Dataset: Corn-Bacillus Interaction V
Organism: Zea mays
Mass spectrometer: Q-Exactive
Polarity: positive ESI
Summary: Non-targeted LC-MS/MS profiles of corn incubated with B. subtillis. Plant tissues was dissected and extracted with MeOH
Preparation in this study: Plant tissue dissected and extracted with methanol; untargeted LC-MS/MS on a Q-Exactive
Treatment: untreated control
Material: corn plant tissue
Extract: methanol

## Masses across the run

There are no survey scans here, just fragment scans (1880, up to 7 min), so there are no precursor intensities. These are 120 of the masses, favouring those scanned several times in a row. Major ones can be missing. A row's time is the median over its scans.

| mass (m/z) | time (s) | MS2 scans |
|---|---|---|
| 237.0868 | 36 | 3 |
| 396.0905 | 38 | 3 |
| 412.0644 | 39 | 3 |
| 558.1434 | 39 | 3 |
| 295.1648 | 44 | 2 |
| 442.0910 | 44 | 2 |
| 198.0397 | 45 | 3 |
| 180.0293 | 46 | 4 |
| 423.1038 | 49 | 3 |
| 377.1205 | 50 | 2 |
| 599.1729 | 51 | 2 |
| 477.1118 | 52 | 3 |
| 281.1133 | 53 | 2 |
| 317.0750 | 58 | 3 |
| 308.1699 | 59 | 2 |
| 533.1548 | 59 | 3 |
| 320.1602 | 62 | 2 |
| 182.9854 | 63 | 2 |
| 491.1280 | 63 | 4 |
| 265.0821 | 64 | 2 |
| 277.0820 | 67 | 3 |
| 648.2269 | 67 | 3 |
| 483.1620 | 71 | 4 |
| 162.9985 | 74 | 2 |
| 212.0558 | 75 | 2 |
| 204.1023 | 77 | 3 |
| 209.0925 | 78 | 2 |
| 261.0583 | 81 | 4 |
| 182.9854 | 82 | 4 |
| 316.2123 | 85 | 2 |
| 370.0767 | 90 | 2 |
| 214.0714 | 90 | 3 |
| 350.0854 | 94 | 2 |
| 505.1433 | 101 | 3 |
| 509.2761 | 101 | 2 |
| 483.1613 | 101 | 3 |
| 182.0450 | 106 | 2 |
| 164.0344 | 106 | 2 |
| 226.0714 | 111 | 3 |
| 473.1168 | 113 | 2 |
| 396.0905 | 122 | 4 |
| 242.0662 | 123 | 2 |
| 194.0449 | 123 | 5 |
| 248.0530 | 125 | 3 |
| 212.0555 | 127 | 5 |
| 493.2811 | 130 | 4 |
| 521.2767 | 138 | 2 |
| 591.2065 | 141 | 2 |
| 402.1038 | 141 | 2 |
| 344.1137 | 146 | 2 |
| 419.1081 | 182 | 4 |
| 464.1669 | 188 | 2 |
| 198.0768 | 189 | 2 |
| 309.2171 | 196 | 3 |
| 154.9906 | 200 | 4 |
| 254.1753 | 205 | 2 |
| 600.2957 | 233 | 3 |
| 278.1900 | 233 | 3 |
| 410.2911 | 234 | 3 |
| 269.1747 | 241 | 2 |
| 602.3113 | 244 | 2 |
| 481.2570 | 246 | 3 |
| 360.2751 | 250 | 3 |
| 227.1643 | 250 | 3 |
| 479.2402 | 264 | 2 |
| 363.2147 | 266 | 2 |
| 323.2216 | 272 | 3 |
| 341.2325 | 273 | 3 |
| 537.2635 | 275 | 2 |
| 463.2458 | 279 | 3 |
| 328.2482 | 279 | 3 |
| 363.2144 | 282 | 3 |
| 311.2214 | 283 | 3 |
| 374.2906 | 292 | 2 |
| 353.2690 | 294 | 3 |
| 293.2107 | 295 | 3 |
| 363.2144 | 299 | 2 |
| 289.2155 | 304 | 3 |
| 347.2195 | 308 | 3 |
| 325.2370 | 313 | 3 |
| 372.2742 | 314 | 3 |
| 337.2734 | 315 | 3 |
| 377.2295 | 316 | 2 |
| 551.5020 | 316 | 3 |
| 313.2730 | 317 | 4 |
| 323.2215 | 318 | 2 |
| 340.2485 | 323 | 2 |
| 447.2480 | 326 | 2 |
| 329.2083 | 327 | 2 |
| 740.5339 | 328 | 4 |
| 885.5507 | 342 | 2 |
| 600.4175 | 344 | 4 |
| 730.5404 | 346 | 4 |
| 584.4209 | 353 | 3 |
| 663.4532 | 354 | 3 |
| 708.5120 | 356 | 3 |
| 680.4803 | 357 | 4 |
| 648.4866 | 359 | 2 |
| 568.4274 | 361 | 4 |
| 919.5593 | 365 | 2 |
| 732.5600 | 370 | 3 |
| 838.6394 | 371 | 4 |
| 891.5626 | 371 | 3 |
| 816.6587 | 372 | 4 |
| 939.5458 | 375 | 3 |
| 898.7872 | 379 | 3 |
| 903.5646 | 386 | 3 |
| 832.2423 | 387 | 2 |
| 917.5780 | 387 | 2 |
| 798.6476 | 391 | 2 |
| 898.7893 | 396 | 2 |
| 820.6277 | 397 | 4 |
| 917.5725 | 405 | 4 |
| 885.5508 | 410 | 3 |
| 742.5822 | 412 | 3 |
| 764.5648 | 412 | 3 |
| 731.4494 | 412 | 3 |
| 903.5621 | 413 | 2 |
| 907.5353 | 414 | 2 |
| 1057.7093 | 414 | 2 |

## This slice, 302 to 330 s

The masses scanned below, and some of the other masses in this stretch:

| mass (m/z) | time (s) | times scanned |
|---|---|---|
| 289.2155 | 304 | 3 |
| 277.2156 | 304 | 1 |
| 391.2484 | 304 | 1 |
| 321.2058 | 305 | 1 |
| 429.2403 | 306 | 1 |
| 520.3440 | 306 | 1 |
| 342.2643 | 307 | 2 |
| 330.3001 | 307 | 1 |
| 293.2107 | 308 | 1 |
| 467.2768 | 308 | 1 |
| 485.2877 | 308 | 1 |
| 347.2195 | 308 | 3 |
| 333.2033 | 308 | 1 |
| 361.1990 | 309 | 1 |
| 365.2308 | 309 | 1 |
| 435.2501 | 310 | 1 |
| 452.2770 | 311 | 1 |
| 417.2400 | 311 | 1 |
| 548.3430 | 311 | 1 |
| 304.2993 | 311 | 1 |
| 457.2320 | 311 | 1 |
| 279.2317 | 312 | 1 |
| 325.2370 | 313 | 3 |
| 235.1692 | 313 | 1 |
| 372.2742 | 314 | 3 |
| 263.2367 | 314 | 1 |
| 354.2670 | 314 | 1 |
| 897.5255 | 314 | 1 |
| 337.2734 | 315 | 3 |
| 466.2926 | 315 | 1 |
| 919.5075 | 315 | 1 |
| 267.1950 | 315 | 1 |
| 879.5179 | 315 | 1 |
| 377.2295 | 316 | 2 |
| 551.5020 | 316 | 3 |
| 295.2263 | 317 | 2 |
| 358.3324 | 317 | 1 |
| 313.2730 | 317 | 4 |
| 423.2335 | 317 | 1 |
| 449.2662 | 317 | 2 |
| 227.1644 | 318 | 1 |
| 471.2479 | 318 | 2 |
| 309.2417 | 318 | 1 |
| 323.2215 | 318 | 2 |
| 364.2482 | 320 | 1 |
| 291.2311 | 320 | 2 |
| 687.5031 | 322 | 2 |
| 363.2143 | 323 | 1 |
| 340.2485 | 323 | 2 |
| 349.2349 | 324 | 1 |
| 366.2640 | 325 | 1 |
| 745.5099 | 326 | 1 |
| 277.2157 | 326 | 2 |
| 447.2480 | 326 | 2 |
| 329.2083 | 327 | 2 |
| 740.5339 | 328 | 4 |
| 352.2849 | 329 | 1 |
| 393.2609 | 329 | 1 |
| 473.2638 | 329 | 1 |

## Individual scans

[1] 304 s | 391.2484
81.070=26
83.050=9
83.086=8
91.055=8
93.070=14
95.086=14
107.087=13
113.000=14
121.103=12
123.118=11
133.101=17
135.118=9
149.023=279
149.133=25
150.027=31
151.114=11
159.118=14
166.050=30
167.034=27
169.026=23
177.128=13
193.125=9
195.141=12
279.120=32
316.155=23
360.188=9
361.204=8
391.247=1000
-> Ion formula probably C23H35O5+. A better scan would help confirm this.
Assigned peaks:
391.247 C23H35O5+ (precursor)
177.128 C12H17O+
167.034 C8H7O4+
159.118 C12H15+
149.133 C11H17+
149.023 C8H5O3+
133.101 C10H13+
95.086 C7H11+
93.070 C7H9+
81.070 C6H9+

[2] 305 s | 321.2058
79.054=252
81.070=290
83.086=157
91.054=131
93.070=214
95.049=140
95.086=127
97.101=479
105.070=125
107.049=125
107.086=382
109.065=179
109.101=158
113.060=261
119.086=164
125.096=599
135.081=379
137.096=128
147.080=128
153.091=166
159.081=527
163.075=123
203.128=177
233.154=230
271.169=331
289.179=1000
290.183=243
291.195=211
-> C19H29O4+; most likely C19H28O4 as [M+H]+. No structure assigned.
Assigned peaks:
291.195 C18H27O3+
289.179 C18H25O3+
271.169 C18H23O2+
233.154 C15H21O2+
203.128 C10H19O4+
163.075 C10H11O2+
159.081 C11H11O+
153.091 C9H13O2+
147.080 C10H11O+
137.096 C9H13O+
135.081 C9H11O+
125.096 C8H13O+
119.086 C9H11+
113.060 C6H9O2+
109.101 C8H13+
109.065 C7H9O+
107.086 C8H11+
107.049 C7H7O+
105.070 C8H9+
97.101 C7H13+
95.086 C7H11+
95.049 C6H7O+
93.070 C7H9+
91.054 C7H7+
83.086 C6H11+
81.070 C6H9+
79.054 C6H7+

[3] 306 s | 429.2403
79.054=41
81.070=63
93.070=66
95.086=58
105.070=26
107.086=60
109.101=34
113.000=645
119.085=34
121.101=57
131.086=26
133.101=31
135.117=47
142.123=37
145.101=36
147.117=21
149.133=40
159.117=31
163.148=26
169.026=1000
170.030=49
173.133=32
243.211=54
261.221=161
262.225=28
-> Ranked ion formulas (unconfirmed): C22H38O6P+ 0.48. Low-mass fragments fit 121.101 C9H13+, 107.086 C8H11+, 95.086 C7H11+, 93.070 C7H9+, 81.070 C6H9+.

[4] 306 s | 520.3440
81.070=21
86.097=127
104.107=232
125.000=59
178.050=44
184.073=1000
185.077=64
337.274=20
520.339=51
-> C26H51NO7P+; most likely C26H50NO7P as [M+H]+. No structure assigned. Class: Glycerophospholipids.
Assigned peaks:
520.339 C26H51NO7P+ (precursor)
184.073 C5H15NO4P+
178.050 C9H8NO3+
125.000 C2H6O4P+
104.107 C5H14NO+
86.097 C5H12N+

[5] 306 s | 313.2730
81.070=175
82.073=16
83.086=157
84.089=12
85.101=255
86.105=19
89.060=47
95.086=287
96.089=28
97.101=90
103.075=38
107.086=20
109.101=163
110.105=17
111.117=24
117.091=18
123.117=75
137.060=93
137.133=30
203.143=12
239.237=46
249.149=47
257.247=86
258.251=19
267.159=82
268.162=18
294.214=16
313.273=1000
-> A weak lead: MG 16:0, C19H38O4, [M+H-H2O]+.
Assigned peaks:
313.273 C19H37O3+ (precursor)
257.247 C16H33O2+
239.237 C16H31O+
137.133 C10H17+
123.117 C9H15+
117.091 C6H13O2+
111.117 C8H15+
109.101 C8H13+
107.086 C8H11+
103.075 C5H11O2+
97.101 C7H13+
95.086 C7H11+
85.101 C6H13+
83.086 C6H11+
81.070 C6H9+

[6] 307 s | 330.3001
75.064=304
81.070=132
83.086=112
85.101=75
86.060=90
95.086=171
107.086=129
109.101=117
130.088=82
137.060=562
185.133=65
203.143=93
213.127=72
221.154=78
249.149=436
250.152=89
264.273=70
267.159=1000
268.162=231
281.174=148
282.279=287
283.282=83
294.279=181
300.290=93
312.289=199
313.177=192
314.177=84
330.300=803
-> Ion formula probably C19H40NO3+.

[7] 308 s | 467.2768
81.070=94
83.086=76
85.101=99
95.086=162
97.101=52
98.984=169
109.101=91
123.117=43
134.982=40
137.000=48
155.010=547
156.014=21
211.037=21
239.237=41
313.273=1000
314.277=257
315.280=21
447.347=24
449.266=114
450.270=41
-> Ion formula probably C22H44O8P+. Class: Glycerophospholipids.
Assigned peaks:
449.266 C22H42O7P+
313.273 C19H37O3+
239.237 C16H31O+
155.010 C3H8O5P+
137.000 C3H6O4P+
123.117 C9H15+
109.101 C8H13+
98.984 H4O4P+
97.101 C7H13+
95.086 C7H11+
85.101 C6H13+
83.086 C6H11+
81.070 C6H9+

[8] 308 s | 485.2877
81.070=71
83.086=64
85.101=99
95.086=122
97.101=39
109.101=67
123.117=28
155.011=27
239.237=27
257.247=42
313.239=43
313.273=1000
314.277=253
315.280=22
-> [M+H]+ of C22H45O9P. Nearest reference: LPG 16:0; the fit is partial. Compound class: lysophosphatidylglycerol.
Assigned peaks:
313.273 C19H37O3+
257.247 C16H33O2+
239.237 C16H31O+
155.011 C3H8O5P+
109.101 C8H13+

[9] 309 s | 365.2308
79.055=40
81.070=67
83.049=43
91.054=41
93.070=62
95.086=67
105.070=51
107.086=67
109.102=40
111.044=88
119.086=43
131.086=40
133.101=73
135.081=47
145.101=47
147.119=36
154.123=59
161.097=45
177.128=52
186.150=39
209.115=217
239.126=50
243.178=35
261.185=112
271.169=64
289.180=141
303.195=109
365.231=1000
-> Ion formula probably C19H34NaO5+. This ion alone may not settle the call.
Assigned peaks:
365.231 C19H34NaO5+ (precursor)
261.185 C17H25O2+
239.126 C11H20NaO4+
209.115 C10H18NaO3+
177.128 C12H17O+
161.097 C11H13O+
145.101 C11H13+
135.081 C9H11O+
133.101 C10H13+
131.086 C10H11+
119.086 C9H11+
111.044 C6H7O2+
107.086 C8H11+
105.070 C8H9+
95.086 C7H11+
93.070 C7H9+
91.054 C7H7+
83.049 C5H7O+
81.070 C6H9+
79.055 C6H7+

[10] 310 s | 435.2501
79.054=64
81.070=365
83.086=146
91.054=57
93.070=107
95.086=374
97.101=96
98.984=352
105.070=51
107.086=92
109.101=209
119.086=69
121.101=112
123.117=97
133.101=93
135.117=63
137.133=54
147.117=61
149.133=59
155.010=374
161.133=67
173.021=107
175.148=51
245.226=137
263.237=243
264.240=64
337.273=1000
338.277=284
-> A weak lead: LPA 18:2, C21H39O7P, [M+H]+.
Assigned peaks:
337.273 C21H37O3+
263.237 C18H31O+
245.226 C18H29+
175.148 C13H19+
173.021 C3H10O6P+
161.133 C12H17+
155.010 C3H8O5P+
149.133 C11H17+
147.117 C11H15+
137.133 C10H17+
135.117 C10H15+
133.101 C10H13+
123.117 C9H15+
121.101 C9H13+
119.086 C9H11+
109.101 C8H13+
107.086 C8H11+
105.070 C8H9+
98.984 H4O4P+
97.101 C7H13+
95.086 C7H11+
93.070 C7H9+
91.054 C7H7+
83.086 C6H11+
81.070 C6H9+
79.054 C6H7+

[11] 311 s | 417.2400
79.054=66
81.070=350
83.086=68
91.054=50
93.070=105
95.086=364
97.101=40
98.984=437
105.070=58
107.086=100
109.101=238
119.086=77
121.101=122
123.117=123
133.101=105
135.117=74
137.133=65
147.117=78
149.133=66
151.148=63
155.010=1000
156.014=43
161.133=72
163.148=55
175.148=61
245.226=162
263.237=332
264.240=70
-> Appears at about the same time as scan 10, and the two masses fit one molecule, C21H39O7P, as [M+H]+ there and [M+H-H2O]+ here. So this ion is probably C21H38O6P+.
Assigned peaks:
263.237 C18H31O+
245.226 C18H29+
175.148 C13H19+
163.148 C12H19+
161.133 C12H17+
155.010 C3H8O5P+
151.148 C11H19+
149.133 C11H17+
147.117 C11H15+
137.133 C10H17+
135.117 C10H15+
133.101 C10H13+
123.117 C9H15+
121.101 C9H13+
119.086 C9H11+
109.101 C8H13+
107.086 C8H11+
105.070 C8H9+
98.984 H4O4P+
97.101 C7H13+
95.086 C7H11+
93.070 C7H9+
91.054 C7H7+
83.086 C6H11+
81.070 C6H9+
79.054 C6H7+
Chance of each structure for C21H37O6P [M+H]+:
CPA(18:2(9Z,12Z)/0:0), CCCCCC=CCC=CCCCCCCCC(=O)OCC1COP(=O)(O)O1 0.43
something else 0.57

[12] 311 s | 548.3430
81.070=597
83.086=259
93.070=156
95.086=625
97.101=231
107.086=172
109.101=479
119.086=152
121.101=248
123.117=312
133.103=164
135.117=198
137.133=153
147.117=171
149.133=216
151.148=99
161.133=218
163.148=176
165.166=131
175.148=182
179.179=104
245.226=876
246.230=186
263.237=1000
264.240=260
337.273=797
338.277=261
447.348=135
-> C27H50NO10+; most likely C27H46O10 as [M+NH4]+. No structure assigned. Class: Fatty Acyls.
Assigned peaks:
337.273 C21H37O3+
263.237 C18H31O+
245.226 C18H29+
179.179 C13H23+
175.148 C13H19+
163.148 C12H19+
161.133 C12H17+
151.148 C11H19+
149.133 C11H17+
147.117 C11H15+
137.133 C10H17+
135.117 C10H15+
123.117 C9H15+
121.101 C9H13+
119.086 C9H11+
109.101 C8H13+
107.086 C8H11+
97.101 C7H13+
95.086 C7H11+
93.070 C7H9+
83.086 C6H11+
81.070 C6H9+

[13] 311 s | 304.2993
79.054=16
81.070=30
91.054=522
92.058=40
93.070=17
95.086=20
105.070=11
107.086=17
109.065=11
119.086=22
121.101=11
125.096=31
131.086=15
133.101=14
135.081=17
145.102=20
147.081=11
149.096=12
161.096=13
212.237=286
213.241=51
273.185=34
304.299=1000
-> Likely Benzododecinium, CCCCCCCCCCCC[N+](C)(C)Cc1ccccc1 or a close isomer (C21H38N, [M]+). Class: Benzene and substituted derivatives.
Assigned peaks:
304.299 C21H38N+ (precursor)
212.237 C14H30N+
119.086 C9H11+
91.054 C7H7+
81.070 C6H9+

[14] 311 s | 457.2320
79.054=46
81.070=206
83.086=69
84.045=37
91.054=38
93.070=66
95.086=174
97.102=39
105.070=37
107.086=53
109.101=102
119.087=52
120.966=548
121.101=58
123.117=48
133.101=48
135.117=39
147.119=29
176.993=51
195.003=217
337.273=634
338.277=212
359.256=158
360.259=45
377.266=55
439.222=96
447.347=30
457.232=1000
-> Appears at about the same time as scan 10, and together they fit one molecule, C21H39O7P, as [M+H]+ there and [M+Na]+ here. Likely the lipid LPA 18:2 (C21H39O7P, [M+Na]+).
Assigned peaks:
457.232 C21H39NaO7P+ (precursor)
439.222 C21H37NaO6P+
377.266 C21H38NaO4+
359.256 C21H36NaO3+
337.273 C19H38NaO3+
195.003 C3H9NaO6P+
176.993 C3H7NaO5P+
135.117 C10H15+
133.101 C10H13+
123.117 C9H15+
121.101 C9H13+
109.101 C8H13+
107.086 C8H11+
105.070 C8H9+
97.102 C7H13+
95.086 C7H11+
93.070 C7H9+
91.054 C7H7+
83.086 C6H11+
81.070 C6H9+
79.054 C6H7+

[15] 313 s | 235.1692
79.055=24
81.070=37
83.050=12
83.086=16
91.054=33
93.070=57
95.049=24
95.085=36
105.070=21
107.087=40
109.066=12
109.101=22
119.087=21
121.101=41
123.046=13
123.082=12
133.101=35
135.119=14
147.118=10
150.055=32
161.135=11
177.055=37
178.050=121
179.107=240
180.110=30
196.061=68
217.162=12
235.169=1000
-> C15H23O2+; most likely C15H22O2 as [M+H]+. No structure assigned.
Assigned peaks:
235.169 C15H23O2+ (precursor)
179.107 C11H15O2+
133.101 C10H13+
121.101 C9H13+
109.101 C8H13+
109.066 C7H9O+
105.070 C8H9+
95.085 C7H11+
95.049 C6H7O+
93.070 C7H9+
91.054 C7H7+
83.086 C6H11+
83.050 C5H7O+
81.070 C6H9+
79.055 C6H7+
Chance of each structure for C15H22O2 [M+H]+:
3,5-Di-tert-butylsalicylaldehyde, CC(C)(C)c1cc(C=O)c(O)c(C(C)(C)C)c1 0.07
3,5-Ditert-butyl-4-hydroxybenzaldehyde, CC(C)(C)c1cc(C=O)cc(C(C)(C)C)c1O 0.05
something else 0.88

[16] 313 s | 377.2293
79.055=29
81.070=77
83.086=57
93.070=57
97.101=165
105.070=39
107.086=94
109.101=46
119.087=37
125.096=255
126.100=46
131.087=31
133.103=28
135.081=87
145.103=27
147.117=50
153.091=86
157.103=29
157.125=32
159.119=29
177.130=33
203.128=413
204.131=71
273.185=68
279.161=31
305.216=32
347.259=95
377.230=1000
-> C20H34NaO5+; most likely C20H34O5 as [M+Na]+. No structure assigned.
Assigned peaks:
377.230 C20H34NaO5+ (precursor)
273.185 C18H25O2+
203.128 C10H19O4+
153.091 C9H13O2+
147.117 C11H15+
135.081 C9H11O+
125.096 C8H13O+
109.101 C8H13+
107.086 C8H11+
105.070 C8H9+
97.101 C7H13+
93.070 C7H9+
83.086 C6H11+
81.070 C6H9+
79.055 C6H7+
Chance of each structure for C20H34O5 [M+Na]+:
Prostaglandin H1, CCCCCC(O)C=CC1C2CC(OO2)C1CCCCCCC(=O)O 0.11
something else 0.89

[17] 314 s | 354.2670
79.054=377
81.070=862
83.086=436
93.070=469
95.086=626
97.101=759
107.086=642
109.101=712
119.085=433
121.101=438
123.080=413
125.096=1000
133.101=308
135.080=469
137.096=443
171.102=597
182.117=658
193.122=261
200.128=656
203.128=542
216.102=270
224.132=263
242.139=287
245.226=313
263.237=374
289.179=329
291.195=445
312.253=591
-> Ion formula probably C20H36NO4+.
Assigned peaks:
312.253 C18H34NO3+
291.195 C18H27O3+
263.237 C18H31O+
245.226 C18H29+
242.139 C12H20NO4+
203.128 C10H19O4+
200.128 C10H18NO3+
193.122 C12H17O2+
182.117 C10H16NO2+
171.102 C9H15O3+
137.096 C9H13O+
135.080 C9H11O+
133.101 C10H13+
125.096 C8H13O+
123.080 C8H11O+
121.101 C9H13+
119.085 C9H11+
109.101 C8H13+
107.086 C8H11+
97.101 C7H13+
95.086 C7H11+
93.070 C7H9+
83.086 C6H11+
81.070 C6H9+
79.054 C6H7+

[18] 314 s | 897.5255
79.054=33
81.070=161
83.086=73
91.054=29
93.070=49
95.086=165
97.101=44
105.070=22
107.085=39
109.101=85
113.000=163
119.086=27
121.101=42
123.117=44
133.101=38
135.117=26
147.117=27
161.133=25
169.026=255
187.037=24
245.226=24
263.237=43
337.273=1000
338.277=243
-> C44H83O14P2+; most likely C22H41O7P as [2M+H]+. No structure assigned. This ion alone may not settle the call.
Assigned peaks:
337.273 C21H37O3+
263.237 C18H31O+
169.026 C4H10O5P+
123.117 C9H15+
121.101 C9H13+
113.000 CH6O4P+
109.101 C8H13+
97.101 C7H13+
95.086 C7H11+
93.070 C7H9+
83.086 C6H11+
81.070 C6H9+

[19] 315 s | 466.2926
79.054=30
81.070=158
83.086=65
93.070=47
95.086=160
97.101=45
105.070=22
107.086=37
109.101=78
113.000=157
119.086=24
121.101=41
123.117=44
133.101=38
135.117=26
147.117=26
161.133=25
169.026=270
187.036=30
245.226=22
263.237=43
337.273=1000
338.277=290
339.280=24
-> Appears at about the same time as scan 18, and the two masses fit one molecule, C22H41O7P, as [2M+H]+ there and [M+NH4]+ here. Tentatively CCCCCC=CCC=CCCCCCCCC(=O)OCC(O)COP(=O)(O)OC or a related isomer (C22H41O7P, [M+NH4]+). Class: Glycerophospholipids.
Assigned peaks:
337.273 C21H37O3+
263.237 C18H31O+
169.026 C4H10O5P+
123.117 C9H15+
121.101 C9H13+
113.000 CH6O4P+
109.101 C8H13+
97.101 C7H13+
95.086 C7H11+
93.070 C7H9+
83.086 C6H11+
81.070 C6H9+

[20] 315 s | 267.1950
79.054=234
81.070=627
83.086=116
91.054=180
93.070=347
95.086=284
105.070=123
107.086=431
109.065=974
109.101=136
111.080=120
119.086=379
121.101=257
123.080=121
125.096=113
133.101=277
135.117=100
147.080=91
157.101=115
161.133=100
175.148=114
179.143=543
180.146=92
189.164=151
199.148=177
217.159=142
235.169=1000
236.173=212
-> Composition C16H27O3+; not identified further.
Assigned peaks:
235.169 C15H23O2+
217.159 C15H21O+
199.148 C15H19+
189.164 C14H21+
179.143 C12H19O+
175.148 C13H19+
161.133 C12H17+
135.117 C10H15+
133.101 C10H13+
125.096 C8H13O+
123.080 C8H11O+
121.101 C9H13+
119.086 C9H11+
111.080 C7H11O+
109.101 C8H13+
109.065 C7H9O+
107.086 C8H11+
105.070 C8H9+
95.086 C7H11+
93.070 C7H9+
91.054 C7H7+
83.086 C6H11+
81.070 C6H9+
79.054 C6H7+

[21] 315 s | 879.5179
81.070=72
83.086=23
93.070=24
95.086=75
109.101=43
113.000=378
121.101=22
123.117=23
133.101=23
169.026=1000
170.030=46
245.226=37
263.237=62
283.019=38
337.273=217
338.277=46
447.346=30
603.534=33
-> Low-mass fragments fit 95.086 C7H11+, 81.070 C6H9+.

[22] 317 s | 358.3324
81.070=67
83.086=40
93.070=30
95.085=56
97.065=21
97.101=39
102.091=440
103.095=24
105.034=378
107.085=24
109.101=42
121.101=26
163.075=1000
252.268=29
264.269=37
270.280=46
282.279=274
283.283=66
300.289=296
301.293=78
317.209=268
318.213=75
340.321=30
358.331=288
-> C21H44NO3+; most likely C21H43NO3 as [M+H]+. No structure assigned.

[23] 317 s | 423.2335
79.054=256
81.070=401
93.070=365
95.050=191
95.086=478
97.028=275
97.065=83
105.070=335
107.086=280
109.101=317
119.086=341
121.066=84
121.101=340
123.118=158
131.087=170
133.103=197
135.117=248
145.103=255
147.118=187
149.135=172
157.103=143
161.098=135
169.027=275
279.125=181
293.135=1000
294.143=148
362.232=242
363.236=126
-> Ion formula probably C21H36NaO7+. A better scan would help confirm this.
Assigned peaks:
363.236 C18H35O7+
293.135 C14H22NaO5+
135.117 C10H15+
121.101 C9H13+
121.066 C8H9O+
119.086 C9H11+
109.101 C8H13+
107.086 C8H11+
105.070 C8H9+
97.065 C6H9O+
97.028 C5H5O2+
95.086 C7H11+
95.050 C6H7O+
93.070 C7H9+
81.070 C6H9+
79.054 C6H7+

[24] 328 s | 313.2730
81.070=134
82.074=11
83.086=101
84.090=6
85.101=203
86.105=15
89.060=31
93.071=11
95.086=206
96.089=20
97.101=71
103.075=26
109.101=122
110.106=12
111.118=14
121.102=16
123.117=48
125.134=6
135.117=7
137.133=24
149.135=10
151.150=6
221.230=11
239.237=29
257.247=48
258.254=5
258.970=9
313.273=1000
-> Likely the lipid MG 16:0 (C19H38O4, [M+H-H2O]+).
Assigned peaks:
313.273 C19H37O3+ (precursor)
257.247 C16H33O2+
239.237 C16H31O+
137.133 C10H17+
123.117 C9H15+
109.101 C8H13+
103.075 C5H11O2+
97.101 C7H13+
95.086 C7H11+
93.071 C7H9+
85.101 C6H13+
83.086 C6H11+
81.070 C6H9+

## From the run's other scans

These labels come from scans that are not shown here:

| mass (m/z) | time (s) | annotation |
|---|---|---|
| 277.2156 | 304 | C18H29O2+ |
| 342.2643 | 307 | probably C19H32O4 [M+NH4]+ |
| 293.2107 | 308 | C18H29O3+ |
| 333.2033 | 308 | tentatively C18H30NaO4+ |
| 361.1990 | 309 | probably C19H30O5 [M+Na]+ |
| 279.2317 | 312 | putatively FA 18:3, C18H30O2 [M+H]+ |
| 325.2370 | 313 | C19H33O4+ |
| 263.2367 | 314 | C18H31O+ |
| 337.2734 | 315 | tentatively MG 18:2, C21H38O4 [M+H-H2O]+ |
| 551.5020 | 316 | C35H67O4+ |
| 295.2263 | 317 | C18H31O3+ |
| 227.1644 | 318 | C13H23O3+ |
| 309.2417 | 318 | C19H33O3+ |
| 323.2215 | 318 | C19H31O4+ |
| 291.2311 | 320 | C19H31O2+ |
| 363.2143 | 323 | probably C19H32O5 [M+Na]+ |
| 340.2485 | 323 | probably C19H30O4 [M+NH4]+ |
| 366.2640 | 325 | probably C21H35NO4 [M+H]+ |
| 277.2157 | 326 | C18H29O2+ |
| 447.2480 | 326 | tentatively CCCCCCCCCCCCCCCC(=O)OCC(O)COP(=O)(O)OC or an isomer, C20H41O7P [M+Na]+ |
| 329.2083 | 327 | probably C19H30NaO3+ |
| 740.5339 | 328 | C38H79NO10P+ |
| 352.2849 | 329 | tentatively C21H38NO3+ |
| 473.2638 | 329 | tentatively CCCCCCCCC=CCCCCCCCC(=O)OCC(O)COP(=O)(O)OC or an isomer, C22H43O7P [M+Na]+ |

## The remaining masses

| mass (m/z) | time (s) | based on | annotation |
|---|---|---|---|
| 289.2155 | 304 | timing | probably [M+H-2H2O]+ of the molecule that gives 342.2643 (C19H32O4) |
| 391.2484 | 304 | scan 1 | tentatively C23H35O5+ |
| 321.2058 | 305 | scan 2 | probably C19H28O4 [M+H]+ |
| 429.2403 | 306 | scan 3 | unassigned |
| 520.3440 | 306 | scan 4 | probably C26H50NO7P [M+H]+ |
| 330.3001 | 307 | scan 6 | tentatively C19H40NO3+ |
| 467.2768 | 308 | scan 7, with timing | probably [M+H-H2O]+ of the molecule that gives 485.2877 (tentatively LPG 16:0 or an isomer) |
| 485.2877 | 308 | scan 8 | tentatively LPG 16:0 or an isomer, C22H45O9P [M+H]+ |
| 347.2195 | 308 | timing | probably [M+Na]+ of the molecule that gives 342.2643 (C19H32O4) |
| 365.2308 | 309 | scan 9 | tentatively C19H34NaO5+ |
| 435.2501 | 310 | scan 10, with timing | probably [M+H]+ of the molecule that gives 457.2320 (likely LPA 18:2) |
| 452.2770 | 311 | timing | probably [M+NH4]+ of the molecule that gives 457.2320 (likely LPA 18:2) |
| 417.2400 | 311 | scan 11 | tentatively C21H38O6P+ |
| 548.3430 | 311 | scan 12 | probably C27H46O10 [M+NH4]+ |
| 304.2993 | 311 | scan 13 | likely Benzododecinium or an isomer, C21H38N [M]+, usually a lab contaminant |
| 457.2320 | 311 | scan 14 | likely LPA 18:2, C21H39O7P [M+Na]+ |
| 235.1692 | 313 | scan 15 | probably C15H22O2 [M+H]+ |
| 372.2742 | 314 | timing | probably [M+NH4]+ of the molecule that gives 377.2295 (C20H34O5) |
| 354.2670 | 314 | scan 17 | tentatively C20H36NO4+ |
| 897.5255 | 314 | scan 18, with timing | probably [2M+H]+ of the molecule that gives 466.2926 (tentatively CCCCCC=CCC=CCCCCCCCC(=O)OCC(O)COP(=O)(O)OC or an isomer) |
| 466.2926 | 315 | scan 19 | tentatively CCCCCC=CCC=CCCCCCCCC(=O)OCC(O)COP(=O)(O)OC or an isomer, C22H41O7P [M+NH4]+ |
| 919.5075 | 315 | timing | probably [2M+Na]+ of the molecule that gives 466.2926 (tentatively CCCCCC=CCC=CCCCCCCCC(=O)OCC(O)COP(=O)(O)OC or an isomer) |
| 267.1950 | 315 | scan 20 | C16H27O3+ |
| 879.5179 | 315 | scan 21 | unassigned |
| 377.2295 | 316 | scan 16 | probably C20H34O5 [M+Na]+ |
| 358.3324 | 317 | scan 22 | probably C21H43NO3 [M+H]+ |
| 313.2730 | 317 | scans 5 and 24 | likely MG 16:0, C19H38O4 [M+H-H2O]+ |
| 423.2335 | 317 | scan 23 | tentatively C21H36NaO7+ |
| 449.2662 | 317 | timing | probably [M+H]+ of the molecule that gives 466.2926 (tentatively CCCCCC=CCC=CCCCCCCCC(=O)OCC(O)COP(=O)(O)OC or an isomer) |
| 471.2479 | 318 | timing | probably [M+Na]+ of the molecule that gives 466.2926 (tentatively CCCCCC=CCC=CCCCCCCCC(=O)OCC(O)COP(=O)(O)OC or an isomer) |
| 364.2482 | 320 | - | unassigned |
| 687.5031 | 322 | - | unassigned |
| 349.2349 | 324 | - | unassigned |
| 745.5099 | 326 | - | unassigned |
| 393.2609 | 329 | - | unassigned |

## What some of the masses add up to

- At 307 s, 3 masses probably come from one molecule, C19H32O4: 342.2643 [M+NH4]+, 347.2195 [M+Na]+ and 289.2155 [M+H-2H2O]+.
- At 308 s, 2 masses probably come from one molecule, tentatively LPG 16:0 or an isomer (C22H45O9P): 485.2877 [M+H]+ and 467.2768 [M+H-H2O]+.
- At 311 s, 3 masses probably come from one molecule, likely LPA 18:2 (C21H39O7P): 457.2320 [M+Na]+, 435.2501 [M+H]+ and 452.2770 [M+NH4]+.
- At 315 s, 5 masses probably come from one molecule, tentatively CCCCCC=CCC=CCCCCCCCC(=O)OCC(O)COP(=O)(O)OC or an isomer (C22H41O7P): 466.2926 [M+NH4]+, 449.2662 [M+H]+, 471.2479 [M+Na]+, 897.5255 [2M+H]+ and 919.5075 [2M+Na]+.
- At 316 s, 2 masses probably come from one molecule, C20H34O5: 377.2295 [M+Na]+ and 372.2742 [M+NH4]+.